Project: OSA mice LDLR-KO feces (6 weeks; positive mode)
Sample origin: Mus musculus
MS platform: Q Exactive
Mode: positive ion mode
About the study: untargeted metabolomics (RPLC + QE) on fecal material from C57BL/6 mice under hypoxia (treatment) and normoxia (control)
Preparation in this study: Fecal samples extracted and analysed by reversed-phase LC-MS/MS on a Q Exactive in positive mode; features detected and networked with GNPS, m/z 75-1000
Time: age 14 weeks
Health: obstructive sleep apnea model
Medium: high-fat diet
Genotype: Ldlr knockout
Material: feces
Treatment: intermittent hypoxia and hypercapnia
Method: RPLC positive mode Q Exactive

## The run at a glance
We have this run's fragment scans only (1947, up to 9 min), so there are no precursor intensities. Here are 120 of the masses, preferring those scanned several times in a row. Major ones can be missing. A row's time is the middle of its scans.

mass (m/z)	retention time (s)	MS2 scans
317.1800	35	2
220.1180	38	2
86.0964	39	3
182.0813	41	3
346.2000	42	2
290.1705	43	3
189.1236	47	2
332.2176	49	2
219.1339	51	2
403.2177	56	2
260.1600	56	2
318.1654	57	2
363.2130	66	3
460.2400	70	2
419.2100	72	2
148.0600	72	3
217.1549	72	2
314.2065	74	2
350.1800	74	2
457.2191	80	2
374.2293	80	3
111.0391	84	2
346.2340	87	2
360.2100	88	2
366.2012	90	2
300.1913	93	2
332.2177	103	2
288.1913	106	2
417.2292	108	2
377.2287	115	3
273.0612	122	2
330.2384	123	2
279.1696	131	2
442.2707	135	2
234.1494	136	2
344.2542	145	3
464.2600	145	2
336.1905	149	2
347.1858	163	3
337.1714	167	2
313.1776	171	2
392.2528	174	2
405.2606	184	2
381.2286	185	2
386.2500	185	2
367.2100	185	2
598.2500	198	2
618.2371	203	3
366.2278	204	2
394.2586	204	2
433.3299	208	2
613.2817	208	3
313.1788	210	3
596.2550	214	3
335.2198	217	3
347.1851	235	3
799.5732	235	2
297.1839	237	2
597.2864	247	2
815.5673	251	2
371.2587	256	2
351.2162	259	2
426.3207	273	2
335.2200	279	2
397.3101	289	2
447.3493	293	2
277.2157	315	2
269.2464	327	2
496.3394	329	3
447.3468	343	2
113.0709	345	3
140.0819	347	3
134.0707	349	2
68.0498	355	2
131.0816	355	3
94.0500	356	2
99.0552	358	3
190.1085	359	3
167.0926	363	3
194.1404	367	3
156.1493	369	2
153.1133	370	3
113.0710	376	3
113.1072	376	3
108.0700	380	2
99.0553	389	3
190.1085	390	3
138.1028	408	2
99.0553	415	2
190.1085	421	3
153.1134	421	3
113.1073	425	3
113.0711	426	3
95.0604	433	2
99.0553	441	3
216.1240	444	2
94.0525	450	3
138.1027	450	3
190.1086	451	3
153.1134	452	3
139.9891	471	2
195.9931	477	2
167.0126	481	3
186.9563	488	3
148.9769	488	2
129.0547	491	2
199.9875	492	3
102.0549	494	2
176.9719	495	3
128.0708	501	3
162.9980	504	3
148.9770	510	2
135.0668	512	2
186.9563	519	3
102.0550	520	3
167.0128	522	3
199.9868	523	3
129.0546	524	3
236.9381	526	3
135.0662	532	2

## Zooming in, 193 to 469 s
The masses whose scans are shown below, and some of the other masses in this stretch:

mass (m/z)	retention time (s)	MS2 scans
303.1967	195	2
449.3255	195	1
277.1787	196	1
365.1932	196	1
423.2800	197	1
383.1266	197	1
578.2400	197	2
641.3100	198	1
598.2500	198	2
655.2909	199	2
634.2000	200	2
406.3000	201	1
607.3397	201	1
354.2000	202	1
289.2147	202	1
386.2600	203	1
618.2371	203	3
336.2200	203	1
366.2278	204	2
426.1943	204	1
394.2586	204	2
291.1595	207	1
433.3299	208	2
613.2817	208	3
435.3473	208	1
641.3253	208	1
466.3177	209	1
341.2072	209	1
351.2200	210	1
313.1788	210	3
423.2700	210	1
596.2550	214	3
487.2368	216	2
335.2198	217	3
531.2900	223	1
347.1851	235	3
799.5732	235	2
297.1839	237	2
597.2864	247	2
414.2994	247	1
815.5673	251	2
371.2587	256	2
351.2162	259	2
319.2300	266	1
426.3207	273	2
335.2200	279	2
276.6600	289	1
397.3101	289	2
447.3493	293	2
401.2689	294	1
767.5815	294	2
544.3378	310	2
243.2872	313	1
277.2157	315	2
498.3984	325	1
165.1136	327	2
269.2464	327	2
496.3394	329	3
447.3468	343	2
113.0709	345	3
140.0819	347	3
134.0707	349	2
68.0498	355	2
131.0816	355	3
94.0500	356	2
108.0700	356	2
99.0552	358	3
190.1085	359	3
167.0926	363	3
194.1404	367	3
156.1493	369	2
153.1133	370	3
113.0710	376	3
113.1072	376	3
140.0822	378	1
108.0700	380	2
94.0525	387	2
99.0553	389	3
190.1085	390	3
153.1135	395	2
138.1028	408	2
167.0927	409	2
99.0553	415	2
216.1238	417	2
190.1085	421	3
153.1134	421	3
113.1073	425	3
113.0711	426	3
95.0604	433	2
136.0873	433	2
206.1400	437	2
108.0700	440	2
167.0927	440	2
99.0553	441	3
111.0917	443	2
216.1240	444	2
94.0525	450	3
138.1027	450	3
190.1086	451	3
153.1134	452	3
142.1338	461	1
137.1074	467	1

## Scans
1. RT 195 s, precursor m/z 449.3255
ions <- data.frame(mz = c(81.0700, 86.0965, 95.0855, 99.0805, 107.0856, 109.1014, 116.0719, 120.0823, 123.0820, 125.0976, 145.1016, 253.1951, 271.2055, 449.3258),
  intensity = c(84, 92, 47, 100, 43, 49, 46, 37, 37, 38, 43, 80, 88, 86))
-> By mass alone: 145.1016 C11H13+, 109.1014 C8H13+, 107.0856 C8H11+, 95.0855 C7H11+, 86.0965 C5H12N+, 81.0700 C6H9+.

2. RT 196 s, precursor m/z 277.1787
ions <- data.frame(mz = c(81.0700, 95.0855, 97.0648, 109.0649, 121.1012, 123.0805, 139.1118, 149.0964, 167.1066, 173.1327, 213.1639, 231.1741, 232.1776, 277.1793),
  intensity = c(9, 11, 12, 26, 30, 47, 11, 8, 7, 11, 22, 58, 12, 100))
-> Tentatively 13-Keto-8(14)-Podocarpen-18-oic acid, CC1(C(=O)O)CCCC2(C)C3CCC(=O)C=C3CCC12 (C17H24O3, [M+H]+).
Candidates for C17H24O3 [M+H]+, with the chance of each:
- 13-Keto-8(14)-Podocarpen-18-oic acid, CC1(C(=O)O)CCCC2(C)C3CCC(=O)C=C3CCC12 61%
- CC1(C(=O)O)CCC2C(CCC3=CC(=O)CCC32C)C1 4%
- CC(C)=C1CC(C)(C(=O)O)C23CCCC12CC(=O)CC3 3%
- none of these 32%
Assigned peaks:
- 81.0700 C6H9+
- 95.0855 C7H11+
- 97.0648 C6H9O+
- 109.0649 C7H9O+
- 121.1012 C9H13+
- 123.0805 C8H11O+
- 139.1118 C9H15O+
- 149.0964 C10H13O+
- 167.1066 C10H15O2+
- 173.1327 C13H17+
- 213.1639 C16H21+ (loss of CH2O2 + H2O)
- 231.1741 C16H23O+ (loss of CH2O2)
- 277.1793 C17H25O3+ (precursor)

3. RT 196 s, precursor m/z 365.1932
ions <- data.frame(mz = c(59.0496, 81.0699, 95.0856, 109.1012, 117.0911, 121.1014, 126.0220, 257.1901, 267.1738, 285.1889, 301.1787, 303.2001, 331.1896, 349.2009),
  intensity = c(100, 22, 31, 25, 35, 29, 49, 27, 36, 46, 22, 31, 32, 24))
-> Candidate ion formulas, none certain: C16H33N2O3S2+ 0.19. Mass differences fit CH2O2 + H2O to 301.1787. By mass alone: 121.1014 C9H13+, 109.1012 C8H13+, 95.0856 C7H11+, 81.0699 C6H9+, 59.0496 C3H7O+.

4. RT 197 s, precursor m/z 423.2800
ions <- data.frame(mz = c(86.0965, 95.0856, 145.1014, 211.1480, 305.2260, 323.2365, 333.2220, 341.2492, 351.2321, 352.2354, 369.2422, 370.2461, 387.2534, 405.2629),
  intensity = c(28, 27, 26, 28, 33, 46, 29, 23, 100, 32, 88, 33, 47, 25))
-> By mass alone: 145.1014 C11H13+, 95.0856 C7H11+, 86.0965 C5H12N+.

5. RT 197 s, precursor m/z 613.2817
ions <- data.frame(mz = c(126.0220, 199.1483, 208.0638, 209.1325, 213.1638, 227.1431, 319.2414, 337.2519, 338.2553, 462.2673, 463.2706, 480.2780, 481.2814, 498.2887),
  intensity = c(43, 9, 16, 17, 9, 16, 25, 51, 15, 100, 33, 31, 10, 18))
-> Tentatively 3-Sulfocholyltaurine, CC(CCC(=O)NCCS(=O)(=O)O)C1CCC2C3C(O)CC4CC(OS(=O)(=O)O)CCC4(C)C3CC(O)C12C or a related isomer (C26H45NO10S2, [M+NH4]+). Class: Steroids and steroid derivatives.
Candidates for C26H45NO10S2 [M+NH4]+, with the chance of each:
- 3-Sulfocholyltaurine, CC(CCC(=O)NCCS(=O)(=O)O)C1CCC2C3C(O)CC4CC(OS(=O)(=O)O)CCC4(C)C3CC(O)C12C 28%
- CC(CCC(=O)NCCS(=O)(=O)O)C1CCC2C3C(OS(=O)(=O)O)CC4CC(O)CCC4(C)C3CC(O)C12C 14%
- CC(CCC(=O)NCCS(=O)(=O)O)C1CCC2C3C(O)CC4CC(O)CCC4(C)C3CC(OS(=O)(=O)O)C12C (in silico) 3%
- none of these 55%
Assigned peaks:
- 126.0220 C2H8NO3S+
- 199.1483 C15H19+
- 208.0638 C7H14NO4S+
- 213.1638 C16H21+
- 227.1431 C16H19O+
- 498.2887 C23H48NO6S2+

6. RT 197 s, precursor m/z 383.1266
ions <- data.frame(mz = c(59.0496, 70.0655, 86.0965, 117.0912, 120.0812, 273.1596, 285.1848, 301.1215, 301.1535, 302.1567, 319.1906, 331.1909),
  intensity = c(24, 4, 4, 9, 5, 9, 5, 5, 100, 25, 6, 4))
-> Candidate ion formulas, none certain: C17H23N2O6S+ 0.12. By mass alone: 120.0812 C8H10N+, 59.0496 C3H7O+.

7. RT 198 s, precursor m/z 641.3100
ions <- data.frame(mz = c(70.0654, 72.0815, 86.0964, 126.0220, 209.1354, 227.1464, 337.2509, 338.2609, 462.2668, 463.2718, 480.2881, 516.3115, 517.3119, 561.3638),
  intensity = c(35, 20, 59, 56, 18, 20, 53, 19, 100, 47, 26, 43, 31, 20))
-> By mass alone: 86.0964 C5H12N+, 72.0815 C4H10N+, 70.0654 C4H8N+.

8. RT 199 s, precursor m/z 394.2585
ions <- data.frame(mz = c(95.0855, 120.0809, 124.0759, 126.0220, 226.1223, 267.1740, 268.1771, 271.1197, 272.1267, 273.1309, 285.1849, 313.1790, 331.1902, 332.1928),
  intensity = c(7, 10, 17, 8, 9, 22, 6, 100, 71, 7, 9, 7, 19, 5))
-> C22H36NO5+; most likely C22H32O5 as [M+NH4]+. No structure assigned. Much of the strong signal is not assigned to this ion.

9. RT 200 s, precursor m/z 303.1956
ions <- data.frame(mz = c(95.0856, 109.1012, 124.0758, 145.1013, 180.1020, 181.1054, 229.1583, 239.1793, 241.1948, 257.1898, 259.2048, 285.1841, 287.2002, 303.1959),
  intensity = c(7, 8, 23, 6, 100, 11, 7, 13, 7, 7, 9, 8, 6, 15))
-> The ion is C19H27O3+. Much of the strong signal is not assigned to this ion.

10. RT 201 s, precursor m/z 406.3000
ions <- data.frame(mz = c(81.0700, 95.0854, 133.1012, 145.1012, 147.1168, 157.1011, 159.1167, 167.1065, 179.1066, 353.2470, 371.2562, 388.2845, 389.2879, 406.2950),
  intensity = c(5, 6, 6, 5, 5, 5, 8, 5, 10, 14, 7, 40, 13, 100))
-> By mass alone: 159.1167 C12H15+, 157.1011 C12H13+, 147.1168 C11H15+, 145.1012 C11H13+, 133.1012 C10H13+, 95.0854 C7H11+, 81.0700 C6H9+.

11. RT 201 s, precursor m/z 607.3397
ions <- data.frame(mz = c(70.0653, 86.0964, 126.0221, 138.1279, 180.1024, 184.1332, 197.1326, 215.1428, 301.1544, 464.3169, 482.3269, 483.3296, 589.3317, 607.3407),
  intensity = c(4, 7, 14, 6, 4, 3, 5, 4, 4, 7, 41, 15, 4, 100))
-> Candidate ion formulas, none certain: C32H51N2O7S+ 0.21. By mass alone: 138.1279 C9H16N+, 86.0964 C5H12N+, 70.0653 C4H8N+.

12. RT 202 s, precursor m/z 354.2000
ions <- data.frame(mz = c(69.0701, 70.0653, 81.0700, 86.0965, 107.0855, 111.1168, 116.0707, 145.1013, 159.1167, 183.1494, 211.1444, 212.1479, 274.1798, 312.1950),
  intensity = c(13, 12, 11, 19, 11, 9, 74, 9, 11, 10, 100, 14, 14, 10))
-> C17H28N3O5+; most likely C17H27N3O5 as [M+H]+. No structure assigned.
Assigned peaks:
- 69.0701 C5H9+
- 70.0653 C4H8N+
- 81.0700 C6H9+
- 86.0965 C5H12N+
- 107.0855 C8H11+
- 111.1168 C8H15+
- 116.0707 C5H10NO2+
- 145.1013 C11H13+
- 159.1167 C12H15+
- 183.1494 C10H19N2O+
- 211.1444 C11H19N2O2+

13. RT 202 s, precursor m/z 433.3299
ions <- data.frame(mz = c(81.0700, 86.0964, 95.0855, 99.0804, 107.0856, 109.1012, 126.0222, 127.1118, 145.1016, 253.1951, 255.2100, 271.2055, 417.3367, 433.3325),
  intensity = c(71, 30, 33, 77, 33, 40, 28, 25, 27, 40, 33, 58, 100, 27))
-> By mass alone: 145.1016 C11H13+, 109.1012 C8H13+, 107.0856 C8H11+, 95.0855 C7H11+, 86.0964 C5H12N+, 81.0700 C6H9+.

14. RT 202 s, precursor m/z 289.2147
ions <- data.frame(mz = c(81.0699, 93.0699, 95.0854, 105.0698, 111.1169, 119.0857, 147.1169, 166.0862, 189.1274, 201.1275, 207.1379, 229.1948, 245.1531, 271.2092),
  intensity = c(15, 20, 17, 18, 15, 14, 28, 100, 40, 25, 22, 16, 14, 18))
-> Ion formula probably C19H29O2+. This scan alone may not settle the call.
Candidates for C19H28O2 [M+H]+, with the chance of each:
- CC12CCC3C(CC=C4CC(O)CCC43C)C1CC=C2O 19%
- CC12CCCC1C1CCC3CC(=O)C(=O)CC3(C)C1CC2 8%
- Trestolone, CC1C=C2CC(=O)CCC2C2CCC3(C)C(O)CCC3C12 3%
- none of these 70%
Assigned peaks:
- 81.0699 C6H9+
- 93.0699 C7H9+
- 95.0854 C7H11+
- 105.0698 C8H9+
- 111.1169 C8H15+
- 119.0857 C9H11+
- 147.1169 C11H15+
- 189.1274 C13H17O+
- 201.1275 C14H17O+ (loss of C5H12O)
- 207.1379 C13H19O2+ (loss of C6H10)
- 229.1948 C17H25+ (loss of C2H4O2)
- 245.1531 C16H21O2+ (loss of C3H8)

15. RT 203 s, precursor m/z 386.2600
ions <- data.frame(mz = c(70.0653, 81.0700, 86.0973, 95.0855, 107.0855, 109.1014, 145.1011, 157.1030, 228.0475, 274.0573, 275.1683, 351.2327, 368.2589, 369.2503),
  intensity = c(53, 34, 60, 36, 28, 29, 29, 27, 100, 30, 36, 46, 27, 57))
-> By mass alone: 145.1011 C11H13+, 109.1014 C8H13+, 107.0855 C8H11+, 95.0855 C7H11+, 86.0973 C5H12N+, 81.0700 C6H9+, 70.0653 C4H8N+.

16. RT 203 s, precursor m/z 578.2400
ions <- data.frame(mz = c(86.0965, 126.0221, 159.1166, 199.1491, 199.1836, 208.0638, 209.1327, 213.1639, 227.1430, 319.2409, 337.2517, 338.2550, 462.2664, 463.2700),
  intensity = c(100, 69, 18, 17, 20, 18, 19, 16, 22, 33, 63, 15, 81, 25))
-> Tentatively 3-Sulfocholyltaurine, CC(CCC(=O)NCCS(=O)(=O)O)C1CCC2C3C(O)CC4CC(OS(=O)(=O)O)CCC4(C)C3CC(O)C12C or a related isomer (C26H45NO10S2, [M+H-H2O]+). Class: Steroids and steroid derivatives.
Candidates, with the chance of each:
- 3-Sulfocholyltaurine, CC(CCC(=O)NCCS(=O)(=O)O)C1CCC2C3C(O)CC4CC(OS(=O)(=O)O)CCC4(C)C3CC(O)C12C as [M+H-H2O]+ 20%
- CC(CCC(=O)NCCS(=O)(=O)O)C1CCC2C3C(OS(=O)(=O)O)CC4CC(O)CCC4(C)C3CC(O)C12C as [M+H-H2O]+ 7%
- CC(CCC(=O)NCCS(=O)(=O)O)C1CCC2C3C(O)C=C4CC(OS(=O)(=O)O)CCC4(C)C3CCC12C as [M+H]+ 6%
- none of these 67%
Assigned peaks:
- 86.0965 C5H12N+
- 126.0221 C2H8NO3S+
- 159.1166 C12H15+
- 199.1491 C15H19+
- 208.0638 C7H14NO4S+
- 209.1327 C16H17+
- 213.1639 C16H21+
- 227.1430 C16H19O+
- 319.2409 C24H31+
- 337.2517 C24H33O+
- 462.2664 C22H40NO9+

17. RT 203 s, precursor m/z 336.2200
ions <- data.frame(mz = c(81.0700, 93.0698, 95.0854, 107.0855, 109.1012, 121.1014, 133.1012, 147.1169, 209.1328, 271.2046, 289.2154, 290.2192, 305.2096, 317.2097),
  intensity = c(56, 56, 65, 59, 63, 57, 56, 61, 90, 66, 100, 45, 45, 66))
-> By mass alone: 147.1169 C11H15+, 133.1012 C10H13+, 121.1014 C9H13+, 109.1012 C8H13+, 107.0855 C8H11+, 95.0854 C7H11+, 93.0698 C7H9+, 81.0700 C6H9+.

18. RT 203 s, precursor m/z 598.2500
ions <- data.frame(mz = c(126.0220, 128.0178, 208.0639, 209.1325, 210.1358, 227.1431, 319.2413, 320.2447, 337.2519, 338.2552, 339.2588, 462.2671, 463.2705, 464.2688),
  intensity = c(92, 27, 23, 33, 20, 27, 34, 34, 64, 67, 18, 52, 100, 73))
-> No annotation.

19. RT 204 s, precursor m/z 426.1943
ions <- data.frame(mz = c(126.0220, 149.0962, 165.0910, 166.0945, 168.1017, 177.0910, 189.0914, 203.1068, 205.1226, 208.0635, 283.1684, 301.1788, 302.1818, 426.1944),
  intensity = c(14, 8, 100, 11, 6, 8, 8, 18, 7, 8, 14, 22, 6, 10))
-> C21H32NO6S+; most likely C21H31NO6S as [M+H]+. No structure assigned.
Assigned peaks:
- 126.0220 C2H8NO3S+
- 149.0962 C10H13O+
- 165.0910 C10H13O2+
- 168.1017 C9H14NO2+
- 177.0910 C11H13O2+
- 189.0914 C12H13O2+
- 203.1068 C13H15O2+
- 205.1226 C13H17O2+
- 208.0635 C7H14NO4S+
- 283.1684 C19H23O2+
- 301.1788 C19H25O3+
- 426.1944 C21H32NO6S+ (precursor)

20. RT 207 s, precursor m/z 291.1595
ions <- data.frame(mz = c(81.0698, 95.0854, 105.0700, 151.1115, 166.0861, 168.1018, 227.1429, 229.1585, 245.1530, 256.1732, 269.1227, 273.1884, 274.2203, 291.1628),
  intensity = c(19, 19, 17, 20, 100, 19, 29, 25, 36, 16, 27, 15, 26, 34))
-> Ion formula probably C17H23O4+.

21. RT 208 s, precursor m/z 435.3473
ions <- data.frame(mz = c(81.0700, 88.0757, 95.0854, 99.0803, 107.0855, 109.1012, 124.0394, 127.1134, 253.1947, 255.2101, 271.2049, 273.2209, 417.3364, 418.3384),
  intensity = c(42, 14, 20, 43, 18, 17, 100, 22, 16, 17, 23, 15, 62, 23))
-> Mass differences fit H2O to 417.3364. By mass alone: 109.1012 C8H13+, 107.0855 C8H11+, 95.0854 C7H11+, 88.0757 C4H10NO+, 81.0700 C6H9+.

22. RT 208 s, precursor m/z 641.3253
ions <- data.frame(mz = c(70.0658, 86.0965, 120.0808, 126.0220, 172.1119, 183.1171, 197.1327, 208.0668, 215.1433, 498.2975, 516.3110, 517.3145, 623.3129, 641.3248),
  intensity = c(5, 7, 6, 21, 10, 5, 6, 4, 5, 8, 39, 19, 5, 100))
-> Mass differences fit H2O to 623.3129. By mass alone: 172.1119 C12H14N+, 120.0808 C8H10N+, 86.0965 C5H12N+, 70.0658 C4H8N+.

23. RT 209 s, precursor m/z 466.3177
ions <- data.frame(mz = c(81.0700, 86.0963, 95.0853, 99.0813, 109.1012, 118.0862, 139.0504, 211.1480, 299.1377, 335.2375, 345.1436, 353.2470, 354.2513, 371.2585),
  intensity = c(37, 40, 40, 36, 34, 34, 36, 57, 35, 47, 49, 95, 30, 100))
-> Tentatively glycohyocholic acid, CC(CCC(=O)NCC(=O)O)C1CCC2C3C(O)C(O)C4CC(O)CCC4(C)C3CCC12C or a related isomer (C26H43NO6, [M+H]+). Class: Steroids and steroid derivatives. This scan alone may not settle the call.
Assigned peaks:
- 81.0700 C6H9+
- 86.0963 C5H12N+
- 95.0853 C7H11+
- 99.0813 C6H11O+
- 109.1012 C8H13+
- 118.0862 C5H12NO2+
- 211.1480 C16H19+
- 299.1377 C14H21NO6+•
- 335.2375 C24H31O+
- 353.2470 C24H33O2+
- 371.2585 C24H35O3+

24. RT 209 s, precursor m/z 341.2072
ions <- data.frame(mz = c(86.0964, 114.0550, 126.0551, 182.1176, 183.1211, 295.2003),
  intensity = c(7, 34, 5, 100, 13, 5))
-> C17H29N2O5+; most likely C17H28N2O5 as [M+H]+. No structure assigned. Class: Carboxylic acids and derivatives. This scan alone may not settle the call.
Assigned peaks:
- 86.0964 C5H12N+
- 114.0550 C5H8NO2+
- 126.0551 C6H8NO2+
- 182.1176 C10H16NO2+
- 295.2003 C16H27N2O3+ (loss of CH2O2)

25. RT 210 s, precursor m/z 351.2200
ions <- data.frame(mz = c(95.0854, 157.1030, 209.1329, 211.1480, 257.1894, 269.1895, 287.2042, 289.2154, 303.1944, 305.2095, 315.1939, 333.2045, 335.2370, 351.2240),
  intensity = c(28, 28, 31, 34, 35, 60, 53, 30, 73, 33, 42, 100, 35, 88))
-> Mass differences fit CH2O2 + H2O to 287.2042. By mass alone: 95.0854 C7H11+.

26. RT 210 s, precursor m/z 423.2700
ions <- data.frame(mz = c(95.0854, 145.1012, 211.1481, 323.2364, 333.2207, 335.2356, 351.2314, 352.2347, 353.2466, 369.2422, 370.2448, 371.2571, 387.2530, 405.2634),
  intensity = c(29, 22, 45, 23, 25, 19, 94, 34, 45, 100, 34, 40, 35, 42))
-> By mass alone: 145.1012 C11H13+, 95.0854 C7H11+.

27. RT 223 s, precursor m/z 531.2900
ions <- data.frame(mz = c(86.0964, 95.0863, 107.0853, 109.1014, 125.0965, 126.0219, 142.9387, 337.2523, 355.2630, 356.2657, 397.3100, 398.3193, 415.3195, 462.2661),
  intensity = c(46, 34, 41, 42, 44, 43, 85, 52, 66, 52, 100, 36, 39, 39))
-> By mass alone: 109.1014 C8H13+, 107.0853 C8H11+, 95.0863 C7H11+, 86.0964 C5H12N+.

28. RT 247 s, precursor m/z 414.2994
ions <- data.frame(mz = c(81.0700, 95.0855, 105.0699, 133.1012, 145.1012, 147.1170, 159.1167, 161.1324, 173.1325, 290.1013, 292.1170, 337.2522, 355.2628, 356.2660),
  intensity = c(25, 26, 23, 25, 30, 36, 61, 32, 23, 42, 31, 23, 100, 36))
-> Tentatively Glycoursodeoxycholic acid, CC(CCC(=O)NCC(=O)O)C1CCC2C3C(O)CC4CC(O)CCC4(C)C3CCC12C or a related isomer (C26H43NO5, [M+H-2H2O]+). Class: Steroids and steroid derivatives.
Candidates, with the chance of each:
- Glycoursodeoxycholic acid, CC(CCC(=O)NCC(=O)O)C1CCC2C3C(O)CC4CC(O)CCC4(C)C3CCC12C as [M+H-2H2O]+ 20%
- Glycohyodeoxycholic acid, CC(CCC(=O)NCC(=O)O)C1CCC2C3CC(O)C4CC(O)CCC4(C)C3CCC12C as [M+H-2H2O]+ 8%
- CC(CCC(=O)O)C1CCC2C3C(O)CC4CC(OC(=O)CN)CCC4(C)C3CCC12C as [M+H-2H2O]+ 7%
- CC(CCC(=O)NCC(=O)O)C1CCC2C3CC=C4CC(O)CCC4(C)C3CCC12C as [M+H-H2O]+ 4%
- none of these 61%
Assigned peaks:
- 81.0700 C6H9+
- 95.0855 C7H11+
- 105.0699 C8H9+
- 133.1012 C10H13+
- 145.1012 C11H13+
- 147.1170 C11H15+
- 159.1167 C12H15+
- 161.1324 C12H17+
- 173.1325 C13H17+
- 337.2522 C24H33O+ (loss of C2H7NO2)
- 355.2628 C24H35O2+ (loss of C2H5NO)

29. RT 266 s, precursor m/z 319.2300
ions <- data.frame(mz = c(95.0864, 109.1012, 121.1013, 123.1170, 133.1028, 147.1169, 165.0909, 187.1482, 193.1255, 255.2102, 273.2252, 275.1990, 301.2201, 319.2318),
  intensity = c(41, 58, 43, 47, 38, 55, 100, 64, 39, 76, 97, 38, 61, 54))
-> Mass differences fit H2O to 301.2201, CH2O2 to 273.2252. By mass alone: 109.1012 C8H13+, 95.0864 C7H11+.

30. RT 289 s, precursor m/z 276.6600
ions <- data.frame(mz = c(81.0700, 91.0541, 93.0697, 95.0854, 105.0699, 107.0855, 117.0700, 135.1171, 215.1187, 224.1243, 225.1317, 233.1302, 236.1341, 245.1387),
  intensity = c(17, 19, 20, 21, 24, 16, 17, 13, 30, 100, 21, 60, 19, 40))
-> Not annotated.

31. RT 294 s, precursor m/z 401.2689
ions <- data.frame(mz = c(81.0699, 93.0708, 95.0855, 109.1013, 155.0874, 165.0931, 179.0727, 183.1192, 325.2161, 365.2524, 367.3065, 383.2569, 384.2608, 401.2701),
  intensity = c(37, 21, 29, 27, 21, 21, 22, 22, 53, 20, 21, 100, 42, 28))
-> The ion is C25H37O4+. This scan alone may not settle the call.

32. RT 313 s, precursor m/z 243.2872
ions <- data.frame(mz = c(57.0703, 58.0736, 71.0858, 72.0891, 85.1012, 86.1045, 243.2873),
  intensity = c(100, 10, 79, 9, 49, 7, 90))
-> Ion formula probably C16H36N+. The selected precursor is its M+1 isotope peak.

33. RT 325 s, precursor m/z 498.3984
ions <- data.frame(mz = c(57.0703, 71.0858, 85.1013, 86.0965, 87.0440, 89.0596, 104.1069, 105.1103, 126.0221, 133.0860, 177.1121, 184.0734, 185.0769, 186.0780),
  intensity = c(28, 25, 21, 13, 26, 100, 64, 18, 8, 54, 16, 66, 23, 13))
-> By mass alone: 104.1069 C5H14NO+, 89.0596 C4H9O2+, 87.0440 C4H7O2+, 86.0965 C5H12N+, 85.1013 C6H13+, 71.0858 C5H11+, 57.0703 C4H9+.

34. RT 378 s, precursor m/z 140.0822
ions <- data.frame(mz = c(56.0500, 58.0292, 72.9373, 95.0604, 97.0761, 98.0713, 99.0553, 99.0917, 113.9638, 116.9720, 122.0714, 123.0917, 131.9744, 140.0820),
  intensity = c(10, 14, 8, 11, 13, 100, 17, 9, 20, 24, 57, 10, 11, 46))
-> C6H10N3O+; most likely C6H9N3O as [M+H]+. No structure assigned.
Assigned peaks:
- 56.0500 C3H6N+ (loss of C3H4N2O)
- 58.0292 C2H4NO+ (loss of C4H6N2)
- 95.0604 C5H7N2+ (loss of CH3NO)
- 97.0761 C5H9N2+ (loss of HNCO)
- 98.0713 C4H8N3+ (loss of C2H2O)
- 99.0553 C4H7N2O+ (loss of C2H3N)
- 122.0714 C6H8N3+ (loss of H2O)
- 140.0820 C6H10N3O+ (precursor)

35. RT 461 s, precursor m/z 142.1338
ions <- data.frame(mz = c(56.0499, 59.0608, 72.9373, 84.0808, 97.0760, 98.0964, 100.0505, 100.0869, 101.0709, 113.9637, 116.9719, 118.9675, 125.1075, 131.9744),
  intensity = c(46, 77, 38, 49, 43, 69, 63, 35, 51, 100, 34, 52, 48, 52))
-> C7H16N3+; most likely C7H15N3 as [M+H]+. No structure assigned.

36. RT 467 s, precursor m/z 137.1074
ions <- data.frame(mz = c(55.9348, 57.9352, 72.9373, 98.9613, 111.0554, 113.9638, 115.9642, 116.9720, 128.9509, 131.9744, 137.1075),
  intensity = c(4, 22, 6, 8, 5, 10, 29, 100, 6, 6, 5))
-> C8H13N2+; most likely C8H12N2 as [M+H]+. No structure assigned. Much of the strong signal is not assigned to this ion.

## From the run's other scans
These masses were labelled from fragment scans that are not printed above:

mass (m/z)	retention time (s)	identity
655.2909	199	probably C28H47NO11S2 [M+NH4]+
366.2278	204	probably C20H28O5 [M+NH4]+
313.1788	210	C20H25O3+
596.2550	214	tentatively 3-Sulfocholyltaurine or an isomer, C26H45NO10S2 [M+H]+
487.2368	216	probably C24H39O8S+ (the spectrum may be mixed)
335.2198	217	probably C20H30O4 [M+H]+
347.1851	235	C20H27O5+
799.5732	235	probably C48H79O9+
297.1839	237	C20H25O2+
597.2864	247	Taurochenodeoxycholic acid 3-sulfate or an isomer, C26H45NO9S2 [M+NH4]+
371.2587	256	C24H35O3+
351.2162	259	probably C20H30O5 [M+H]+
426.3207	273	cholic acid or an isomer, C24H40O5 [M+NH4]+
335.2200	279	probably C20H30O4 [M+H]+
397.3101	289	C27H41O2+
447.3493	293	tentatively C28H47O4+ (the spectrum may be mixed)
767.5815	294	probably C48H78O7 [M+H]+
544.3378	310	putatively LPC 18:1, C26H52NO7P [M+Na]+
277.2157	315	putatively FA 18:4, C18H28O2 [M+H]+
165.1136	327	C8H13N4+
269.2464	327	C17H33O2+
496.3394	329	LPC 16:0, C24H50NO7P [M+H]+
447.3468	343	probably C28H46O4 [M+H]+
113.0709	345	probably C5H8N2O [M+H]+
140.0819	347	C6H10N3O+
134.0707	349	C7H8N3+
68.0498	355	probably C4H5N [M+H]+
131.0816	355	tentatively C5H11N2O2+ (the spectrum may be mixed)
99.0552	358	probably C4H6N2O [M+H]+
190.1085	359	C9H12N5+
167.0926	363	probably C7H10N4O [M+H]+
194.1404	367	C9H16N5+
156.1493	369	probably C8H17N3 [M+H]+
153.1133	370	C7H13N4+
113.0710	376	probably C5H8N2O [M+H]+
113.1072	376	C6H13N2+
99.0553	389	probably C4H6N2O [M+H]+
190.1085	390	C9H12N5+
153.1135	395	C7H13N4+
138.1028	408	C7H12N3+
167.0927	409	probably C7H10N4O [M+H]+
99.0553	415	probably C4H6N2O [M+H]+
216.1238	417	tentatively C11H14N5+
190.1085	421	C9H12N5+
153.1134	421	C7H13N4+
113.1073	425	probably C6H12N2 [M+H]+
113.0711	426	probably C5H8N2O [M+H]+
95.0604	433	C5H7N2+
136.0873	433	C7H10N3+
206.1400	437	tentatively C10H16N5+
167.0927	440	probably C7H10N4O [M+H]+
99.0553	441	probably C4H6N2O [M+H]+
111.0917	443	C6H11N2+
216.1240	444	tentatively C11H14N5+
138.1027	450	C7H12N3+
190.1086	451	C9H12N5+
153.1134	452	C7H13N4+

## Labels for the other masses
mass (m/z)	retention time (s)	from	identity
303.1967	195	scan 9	probably C19H27O3+ (the spectrum may be mixed)
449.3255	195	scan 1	unlabelled
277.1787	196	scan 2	tentatively 13-Keto-8(14)-Podocarpen-18-oic acid, C17H24O3 [M+H]+
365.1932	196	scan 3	unlabelled
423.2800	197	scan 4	unlabelled
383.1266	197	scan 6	unlabelled
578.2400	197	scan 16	tentatively 3-Sulfocholyltaurine or an isomer, C26H45NO10S2 [M+H-H2O]+
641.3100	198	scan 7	unlabelled
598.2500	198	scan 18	unlabelled
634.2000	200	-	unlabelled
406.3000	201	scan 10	unlabelled
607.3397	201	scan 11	unlabelled
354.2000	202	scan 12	probably C17H27N3O5 [M+H]+
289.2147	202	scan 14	tentatively C19H29O2+
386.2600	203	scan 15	unlabelled
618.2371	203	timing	probably [M+Na]+ of the molecule that gives 613.2817 (tentatively 3-Sulfocholyltaurine or an isomer)
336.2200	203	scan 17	unlabelled
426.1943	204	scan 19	probably C21H31NO6S [M+H]+
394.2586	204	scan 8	probably C22H32O5 [M+NH4]+ (the spectrum may be mixed)
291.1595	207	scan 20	tentatively C17H23O4+
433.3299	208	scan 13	unlabelled
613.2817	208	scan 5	tentatively 3-Sulfocholyltaurine or an isomer, C26H45NO10S2 [M+NH4]+
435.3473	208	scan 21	unlabelled
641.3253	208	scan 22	unlabelled
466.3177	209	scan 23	tentatively glycohyocholic acid or an isomer, C26H43NO6 [M+H]+
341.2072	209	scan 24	probably C17H28N2O5 [M+H]+
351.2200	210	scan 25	unlabelled
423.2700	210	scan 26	unlabelled
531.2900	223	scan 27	unlabelled
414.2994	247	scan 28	tentatively Glycoursodeoxycholic acid or an isomer, C26H43NO5 [M+H-2H2O]+
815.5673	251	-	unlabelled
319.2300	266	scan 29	unlabelled
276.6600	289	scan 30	unlabelled
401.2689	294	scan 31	probably C25H37O4+
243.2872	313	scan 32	perhaps an isotope peak of C16H36N+
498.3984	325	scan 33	unlabelled
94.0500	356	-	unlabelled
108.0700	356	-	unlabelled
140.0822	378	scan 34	probably C6H9N3O [M+H]+
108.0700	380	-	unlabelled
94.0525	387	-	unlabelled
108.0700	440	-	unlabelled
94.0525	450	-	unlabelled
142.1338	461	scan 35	probably C7H15N3 [M+H]+
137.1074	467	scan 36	probably C8H12N2 [M+H]+ (the spectrum may be mixed)

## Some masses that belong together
- At 208 s, 2 masses probably come from one molecule, tentatively 3-Sulfocholyltaurine or an isomer (C26H45NO10S2): 613.2817 [M+NH4]+ and 618.2371 [M+Na]+.